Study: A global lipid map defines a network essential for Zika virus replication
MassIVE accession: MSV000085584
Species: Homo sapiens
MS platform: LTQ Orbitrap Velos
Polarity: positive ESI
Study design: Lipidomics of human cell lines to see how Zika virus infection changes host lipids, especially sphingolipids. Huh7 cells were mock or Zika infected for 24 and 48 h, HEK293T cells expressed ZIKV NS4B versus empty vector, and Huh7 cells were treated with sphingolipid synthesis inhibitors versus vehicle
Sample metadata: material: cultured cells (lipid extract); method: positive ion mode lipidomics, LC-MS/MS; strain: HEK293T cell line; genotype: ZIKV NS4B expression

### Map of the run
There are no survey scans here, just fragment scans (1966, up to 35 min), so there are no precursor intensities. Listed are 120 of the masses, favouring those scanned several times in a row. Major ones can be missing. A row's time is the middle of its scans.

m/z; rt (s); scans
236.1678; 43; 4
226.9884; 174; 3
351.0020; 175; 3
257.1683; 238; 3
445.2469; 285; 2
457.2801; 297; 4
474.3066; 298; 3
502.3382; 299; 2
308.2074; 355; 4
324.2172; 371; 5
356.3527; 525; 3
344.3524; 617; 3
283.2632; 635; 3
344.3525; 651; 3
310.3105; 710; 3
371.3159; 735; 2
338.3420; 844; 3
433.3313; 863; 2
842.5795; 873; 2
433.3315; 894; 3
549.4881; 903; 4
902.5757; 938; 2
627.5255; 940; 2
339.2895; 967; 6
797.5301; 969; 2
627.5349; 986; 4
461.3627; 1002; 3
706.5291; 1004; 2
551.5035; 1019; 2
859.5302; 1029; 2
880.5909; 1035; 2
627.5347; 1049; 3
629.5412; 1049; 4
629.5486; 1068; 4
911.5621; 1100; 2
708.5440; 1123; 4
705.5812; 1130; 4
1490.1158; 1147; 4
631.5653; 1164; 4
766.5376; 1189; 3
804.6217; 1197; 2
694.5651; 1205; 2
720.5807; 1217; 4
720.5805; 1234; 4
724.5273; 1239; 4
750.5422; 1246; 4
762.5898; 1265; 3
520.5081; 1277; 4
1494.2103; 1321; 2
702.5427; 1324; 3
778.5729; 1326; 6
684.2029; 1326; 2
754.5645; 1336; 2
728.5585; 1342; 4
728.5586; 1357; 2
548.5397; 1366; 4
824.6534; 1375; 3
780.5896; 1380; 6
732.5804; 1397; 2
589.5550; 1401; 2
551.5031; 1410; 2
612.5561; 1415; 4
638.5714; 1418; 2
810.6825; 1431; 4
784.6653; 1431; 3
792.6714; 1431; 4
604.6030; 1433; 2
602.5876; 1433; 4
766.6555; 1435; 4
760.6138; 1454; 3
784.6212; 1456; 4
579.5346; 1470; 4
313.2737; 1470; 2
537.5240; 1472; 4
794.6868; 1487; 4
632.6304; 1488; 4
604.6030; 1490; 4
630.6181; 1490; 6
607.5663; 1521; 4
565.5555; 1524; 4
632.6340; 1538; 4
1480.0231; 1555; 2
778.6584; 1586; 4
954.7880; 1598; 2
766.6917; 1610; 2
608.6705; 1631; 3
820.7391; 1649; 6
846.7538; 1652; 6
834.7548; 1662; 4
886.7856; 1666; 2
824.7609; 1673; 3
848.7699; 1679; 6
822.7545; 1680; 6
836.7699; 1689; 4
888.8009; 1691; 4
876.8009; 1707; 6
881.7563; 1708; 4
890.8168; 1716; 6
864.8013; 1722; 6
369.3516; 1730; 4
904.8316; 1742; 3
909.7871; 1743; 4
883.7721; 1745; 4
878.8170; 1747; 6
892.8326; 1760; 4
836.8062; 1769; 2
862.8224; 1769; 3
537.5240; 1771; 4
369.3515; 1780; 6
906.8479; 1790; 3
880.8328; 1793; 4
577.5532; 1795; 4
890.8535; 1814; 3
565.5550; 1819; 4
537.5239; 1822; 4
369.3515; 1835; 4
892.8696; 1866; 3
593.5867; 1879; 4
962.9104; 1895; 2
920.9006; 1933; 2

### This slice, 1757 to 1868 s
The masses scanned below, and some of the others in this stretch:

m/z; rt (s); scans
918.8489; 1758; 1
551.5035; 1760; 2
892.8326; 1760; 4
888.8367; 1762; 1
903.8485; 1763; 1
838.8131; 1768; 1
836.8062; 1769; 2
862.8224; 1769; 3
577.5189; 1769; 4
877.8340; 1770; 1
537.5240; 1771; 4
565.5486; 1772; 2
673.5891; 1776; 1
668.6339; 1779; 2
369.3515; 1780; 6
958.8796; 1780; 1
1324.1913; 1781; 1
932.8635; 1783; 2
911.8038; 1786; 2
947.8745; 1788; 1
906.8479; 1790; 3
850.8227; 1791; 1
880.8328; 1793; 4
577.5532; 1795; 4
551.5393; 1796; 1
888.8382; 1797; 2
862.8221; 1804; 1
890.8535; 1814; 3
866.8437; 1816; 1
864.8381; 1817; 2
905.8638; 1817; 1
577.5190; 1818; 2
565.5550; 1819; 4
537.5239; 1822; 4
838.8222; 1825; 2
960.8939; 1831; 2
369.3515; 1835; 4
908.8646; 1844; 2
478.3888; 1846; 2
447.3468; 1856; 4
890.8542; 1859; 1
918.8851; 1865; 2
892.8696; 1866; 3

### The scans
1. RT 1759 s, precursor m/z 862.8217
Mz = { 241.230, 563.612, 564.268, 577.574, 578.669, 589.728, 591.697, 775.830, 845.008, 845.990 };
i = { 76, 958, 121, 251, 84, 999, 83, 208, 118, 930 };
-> Best ion formula, uncertain: C55H108NO5+. This scan alone may not settle the call.

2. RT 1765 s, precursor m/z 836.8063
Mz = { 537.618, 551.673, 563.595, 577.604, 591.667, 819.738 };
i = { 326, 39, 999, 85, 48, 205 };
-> Best ion formula, uncertain: C53H106NO5+. This scan alone may not settle the call.

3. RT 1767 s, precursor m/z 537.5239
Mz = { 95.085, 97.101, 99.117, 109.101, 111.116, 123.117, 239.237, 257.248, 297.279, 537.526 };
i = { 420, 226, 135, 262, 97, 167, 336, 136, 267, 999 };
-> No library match. Formula candidates: C35H69O3+, score 0.87. Top candidate: [M+H]+ of C35H68O3. If C35H69O3+: assigned product ions: 297.279 C19H37O2+, 257.248 C16H33O2+, 239.237 C16H31O+, 123.117 C9H15+, 111.116 C8H15+, 109.101 C8H13+, 99.117 C7H15+, 97.101 C7H13+, 95.085 C7H11+.

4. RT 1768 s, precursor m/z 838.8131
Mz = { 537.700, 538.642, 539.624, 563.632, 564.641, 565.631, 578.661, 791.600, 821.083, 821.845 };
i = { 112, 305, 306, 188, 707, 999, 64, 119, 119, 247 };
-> Best ion formula, uncertain: C53H106NO5+. What was isolated is the M+2 isotope of that ion.

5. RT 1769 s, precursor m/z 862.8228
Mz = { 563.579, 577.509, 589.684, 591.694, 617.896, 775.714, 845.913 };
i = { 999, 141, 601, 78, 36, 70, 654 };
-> Best ion formula, uncertain: C55H108NO5+.

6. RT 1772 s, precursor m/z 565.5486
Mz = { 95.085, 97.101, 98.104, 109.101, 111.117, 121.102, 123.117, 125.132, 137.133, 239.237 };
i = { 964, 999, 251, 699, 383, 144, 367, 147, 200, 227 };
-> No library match. Formula: undetermined. Low-mass fragments fit 137.133 C10H17+, 125.132 C9H17+, 123.117 C9H15+, 121.102 C9H13+, 111.117 C8H15+, 109.101 C8H13+, 97.101 C7H13+, 95.085 C7H11+.

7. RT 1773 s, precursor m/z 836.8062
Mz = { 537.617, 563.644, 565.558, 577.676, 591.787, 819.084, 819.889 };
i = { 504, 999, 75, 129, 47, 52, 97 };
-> Best ion formula, uncertain: C53H106NO5+. This scan alone may not settle the call.

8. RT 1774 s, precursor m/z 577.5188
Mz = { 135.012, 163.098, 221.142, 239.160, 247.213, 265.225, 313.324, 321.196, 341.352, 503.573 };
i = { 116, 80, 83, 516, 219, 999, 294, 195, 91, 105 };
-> The ion is C37H69O4+. This scan alone may not settle the call. Some main peaks are unassigned, so the spectrum may be mixed.

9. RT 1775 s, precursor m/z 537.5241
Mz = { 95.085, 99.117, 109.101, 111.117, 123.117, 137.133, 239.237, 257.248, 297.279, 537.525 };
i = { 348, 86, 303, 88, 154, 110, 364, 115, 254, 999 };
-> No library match. Formula candidates: C35H69O3+, score 0.77. Top candidate: [M+H]+ of C35H68O3. If C35H69O3+: peaks explained: 297.279 C19H37O2+, 257.248 C16H33O2+, 239.237 C16H31O+, 137.133 C10H17+, 123.117 C9H15+, 111.117 C8H15+, 109.101 C8H13+, 99.117 C7H15+, 95.085 C7H11+.

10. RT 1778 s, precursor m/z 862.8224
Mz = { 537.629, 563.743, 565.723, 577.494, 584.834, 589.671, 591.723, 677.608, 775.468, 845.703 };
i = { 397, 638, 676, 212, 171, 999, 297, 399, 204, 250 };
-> Best ion formula, uncertain: C55H108NO5+. This scan alone may not settle the call.

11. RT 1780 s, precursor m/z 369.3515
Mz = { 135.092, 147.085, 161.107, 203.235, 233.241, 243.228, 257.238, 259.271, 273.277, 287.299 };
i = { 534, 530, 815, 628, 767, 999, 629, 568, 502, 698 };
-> The ion is C27H45+. This scan alone may not settle the call. Some main peaks are unassigned, so the spectrum may be mixed.

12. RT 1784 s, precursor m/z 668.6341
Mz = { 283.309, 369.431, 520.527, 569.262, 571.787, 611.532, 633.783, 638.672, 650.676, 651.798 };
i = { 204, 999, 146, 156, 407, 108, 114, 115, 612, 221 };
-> The ion is C45H82NO2+. This scan alone may not settle the call.

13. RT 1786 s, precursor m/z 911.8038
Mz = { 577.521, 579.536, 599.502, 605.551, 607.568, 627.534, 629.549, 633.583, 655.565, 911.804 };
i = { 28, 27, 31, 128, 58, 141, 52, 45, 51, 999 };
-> Ion C57H108NaO6+, likely [M+Na]+ of C57H108O6; structure open. (p = 0.85). Class: Glycerolipids.
Fragment ions: 577.521 = C37H69O4+ | 579.536 = C37H71O4+ | 599.502 = C37H68NaO4+ | 605.551 = C39H73O4+ | 607.568 = C39H75O4+ | 627.534 = C39H72NaO4+ | 633.583 = C41H77O4+ | 655.565 = C41H76NaO4+ | 911.804 = C57H108NaO6+ precursor

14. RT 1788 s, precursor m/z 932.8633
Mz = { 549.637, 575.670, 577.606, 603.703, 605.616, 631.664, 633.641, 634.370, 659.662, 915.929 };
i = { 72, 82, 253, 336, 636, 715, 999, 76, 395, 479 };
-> Best ion formula, uncertain: C59H114NO6+.

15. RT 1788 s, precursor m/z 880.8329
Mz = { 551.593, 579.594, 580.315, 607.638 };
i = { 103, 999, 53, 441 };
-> Best ion formula, uncertain: C55H110NO6+. This scan alone may not settle the call. (p = 0.84).
Fragment ions: 607.638 = C41H83O2+

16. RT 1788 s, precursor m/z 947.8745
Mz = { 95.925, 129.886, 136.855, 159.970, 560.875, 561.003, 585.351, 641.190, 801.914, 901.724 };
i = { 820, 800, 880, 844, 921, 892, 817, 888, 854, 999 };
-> Best ion formula, uncertain: C59H115N2O6+. Another ion of the same compound would help confirm this.

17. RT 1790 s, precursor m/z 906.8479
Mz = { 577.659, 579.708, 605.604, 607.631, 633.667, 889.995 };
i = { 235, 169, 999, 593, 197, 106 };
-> Comes out with scan 13, and together they fit one molecule, C57H108O6, as [M+Na]+ there and [M+NH4]+ here. That would make the ion C57H112NO6+.

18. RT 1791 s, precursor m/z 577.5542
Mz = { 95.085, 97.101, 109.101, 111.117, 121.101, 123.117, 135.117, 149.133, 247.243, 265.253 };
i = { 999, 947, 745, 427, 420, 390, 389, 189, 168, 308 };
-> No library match. Formula candidates: C38H73O3+, score 0.80. If C38H73O3+: fragment formulas: 265.253 C18H33O+, 247.243 C18H31+, 149.133 C11H17+, 135.117 C10H15+, 123.117 C9H15+, 121.101 C9H13+, 111.117 C8H15+, 109.101 C8H13+, 97.101 C7H13+, 95.085 C7H11+.

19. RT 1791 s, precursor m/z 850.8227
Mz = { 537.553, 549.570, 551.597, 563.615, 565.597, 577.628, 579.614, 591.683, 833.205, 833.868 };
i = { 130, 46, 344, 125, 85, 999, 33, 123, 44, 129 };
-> Best ion formula, uncertain: C54H108NO5+. (p = 0.66).
Fragment ions: 563.615 = C39H79O+ | 577.628 = C40H81O+ | 591.683 = C42H87+

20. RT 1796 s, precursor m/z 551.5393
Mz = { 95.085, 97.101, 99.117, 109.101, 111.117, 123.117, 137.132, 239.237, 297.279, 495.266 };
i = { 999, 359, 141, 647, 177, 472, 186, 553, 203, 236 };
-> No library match. Formula candidates: C36H71O3+, score 0.81. Top candidate: [M+H]+ of C36H70O3. If C36H71O3+: assigned ions: 297.279 C19H37O2+, 239.237 C16H31O+, 137.132 C10H17+, 123.117 C9H15+, 111.117 C8H15+, 109.101 C8H13+, 99.117 C7H15+, 97.101 C7H13+, 95.085 C7H11+.

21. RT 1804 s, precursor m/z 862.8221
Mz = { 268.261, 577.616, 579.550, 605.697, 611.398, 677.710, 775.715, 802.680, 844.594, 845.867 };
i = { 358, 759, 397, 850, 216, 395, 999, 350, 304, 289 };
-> Best ion formula, uncertain: C55H108NO5+.

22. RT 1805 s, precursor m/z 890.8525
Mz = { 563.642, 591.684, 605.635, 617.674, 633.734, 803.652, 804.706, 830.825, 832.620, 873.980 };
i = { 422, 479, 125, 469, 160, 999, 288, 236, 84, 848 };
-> Best ion formula, uncertain: C57H112NO5+. This scan alone may not settle the call. Some main peaks are unassigned, so the spectrum may be mixed.

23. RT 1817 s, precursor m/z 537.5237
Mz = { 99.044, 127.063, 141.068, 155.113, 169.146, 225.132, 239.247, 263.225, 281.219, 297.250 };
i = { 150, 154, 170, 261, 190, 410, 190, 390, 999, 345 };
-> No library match. Formula: undetermined. Low-mass fragments fit 99.044 C5H7O2+.

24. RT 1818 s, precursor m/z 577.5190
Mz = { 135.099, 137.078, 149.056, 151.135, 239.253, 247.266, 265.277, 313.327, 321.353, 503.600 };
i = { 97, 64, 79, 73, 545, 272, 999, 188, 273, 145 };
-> The ion is C37H69O4+. This scan alone may not settle the call. Some main peaks are unassigned, so the spectrum may be mixed.

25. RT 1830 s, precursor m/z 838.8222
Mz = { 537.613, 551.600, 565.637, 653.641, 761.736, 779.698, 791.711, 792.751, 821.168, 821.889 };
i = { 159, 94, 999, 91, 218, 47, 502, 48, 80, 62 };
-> Best ion formula, uncertain: C53H108NO5+. This scan alone may not settle the call.

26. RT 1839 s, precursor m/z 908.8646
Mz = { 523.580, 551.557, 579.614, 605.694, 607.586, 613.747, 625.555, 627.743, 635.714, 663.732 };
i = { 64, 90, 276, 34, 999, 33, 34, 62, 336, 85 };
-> Best ion formula, uncertain: C57H114NO6+.

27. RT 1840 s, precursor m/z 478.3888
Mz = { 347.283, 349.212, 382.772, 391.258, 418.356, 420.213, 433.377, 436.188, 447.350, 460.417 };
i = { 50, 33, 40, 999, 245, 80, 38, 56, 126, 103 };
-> Best ion formula, uncertain: C29H52NO4+. This scan alone may not settle the call. Some main peaks are unassigned, so the spectrum may be mixed.

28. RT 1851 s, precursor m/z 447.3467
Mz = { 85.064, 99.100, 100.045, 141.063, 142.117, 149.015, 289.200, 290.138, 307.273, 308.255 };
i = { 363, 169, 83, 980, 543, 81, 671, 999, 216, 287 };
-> Best ion formula, uncertain: C28H47O4+. Some main peaks are unassigned, so the spectrum may be mixed.

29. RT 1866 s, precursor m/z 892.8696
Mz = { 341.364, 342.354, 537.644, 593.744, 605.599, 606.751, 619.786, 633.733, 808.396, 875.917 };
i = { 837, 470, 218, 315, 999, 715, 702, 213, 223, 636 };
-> Best ion formula, uncertain: C57H114NO5+.

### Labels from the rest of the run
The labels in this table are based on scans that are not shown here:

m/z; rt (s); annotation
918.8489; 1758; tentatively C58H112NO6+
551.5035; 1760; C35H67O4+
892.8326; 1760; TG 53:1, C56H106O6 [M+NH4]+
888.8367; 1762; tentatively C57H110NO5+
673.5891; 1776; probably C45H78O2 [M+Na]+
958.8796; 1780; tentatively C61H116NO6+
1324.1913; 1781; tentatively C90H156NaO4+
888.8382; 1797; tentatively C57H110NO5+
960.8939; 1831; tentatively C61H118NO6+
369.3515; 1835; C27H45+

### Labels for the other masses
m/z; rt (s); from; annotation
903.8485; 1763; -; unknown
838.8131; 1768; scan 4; perhaps an isotope peak of C53H106NO5+
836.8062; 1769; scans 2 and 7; tentatively C53H106NO5+
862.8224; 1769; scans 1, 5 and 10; tentatively C55H108NO5+
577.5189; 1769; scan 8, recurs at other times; probably C37H69O4+ (the spectrum may be mixed) (perhaps background, or a peak's tail)
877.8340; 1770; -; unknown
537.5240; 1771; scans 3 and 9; unknown
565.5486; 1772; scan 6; unknown
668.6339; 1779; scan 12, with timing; probably [M+NH4]+ of the molecule that gives 673.5891 (C45H78O2)
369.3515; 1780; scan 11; probably C27H45+ (the spectrum may be mixed)
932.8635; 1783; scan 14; tentatively C59H114NO6+
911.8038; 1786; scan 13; probably C57H108O6 [M+Na]+
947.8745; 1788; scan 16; tentatively C59H115N2O6+
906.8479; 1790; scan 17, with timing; probably [M+NH4]+ of the molecule that gives 911.8038 (C57H108O6)
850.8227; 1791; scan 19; tentatively C54H108NO5+
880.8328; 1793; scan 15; tentatively C55H110NO6+
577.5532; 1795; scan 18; unknown
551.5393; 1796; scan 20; unknown
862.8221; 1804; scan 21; tentatively C55H108NO5+
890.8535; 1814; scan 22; tentatively C57H112NO5+ (the spectrum may be mixed)
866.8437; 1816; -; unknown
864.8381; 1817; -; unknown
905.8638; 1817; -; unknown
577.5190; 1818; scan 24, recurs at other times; probably C37H69O4+ (the spectrum may be mixed) (perhaps background, or a peak's tail)
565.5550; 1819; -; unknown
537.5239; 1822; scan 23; unknown
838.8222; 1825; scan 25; tentatively C53H108NO5+
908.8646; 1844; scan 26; tentatively C57H114NO6+
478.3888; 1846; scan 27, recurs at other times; tentatively C29H52NO4+ (the spectrum may be mixed) (perhaps background, or a peak's tail)
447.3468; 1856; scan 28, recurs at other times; tentatively C28H47O4+ (the spectrum may be mixed) (perhaps background, or a peak's tail)
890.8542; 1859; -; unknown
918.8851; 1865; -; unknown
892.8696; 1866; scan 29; tentatively C57H114NO5+

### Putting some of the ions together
- At 1776 s, 2 masses probably come from one molecule, C45H78O2: 673.5891 [M+Na]+ and 668.6339 [M+NH4]+.
- At 1786 s, 2 masses probably come from one molecule, C57H108O6: 911.8038 [M+Na]+ and 906.8479 [M+NH4]+.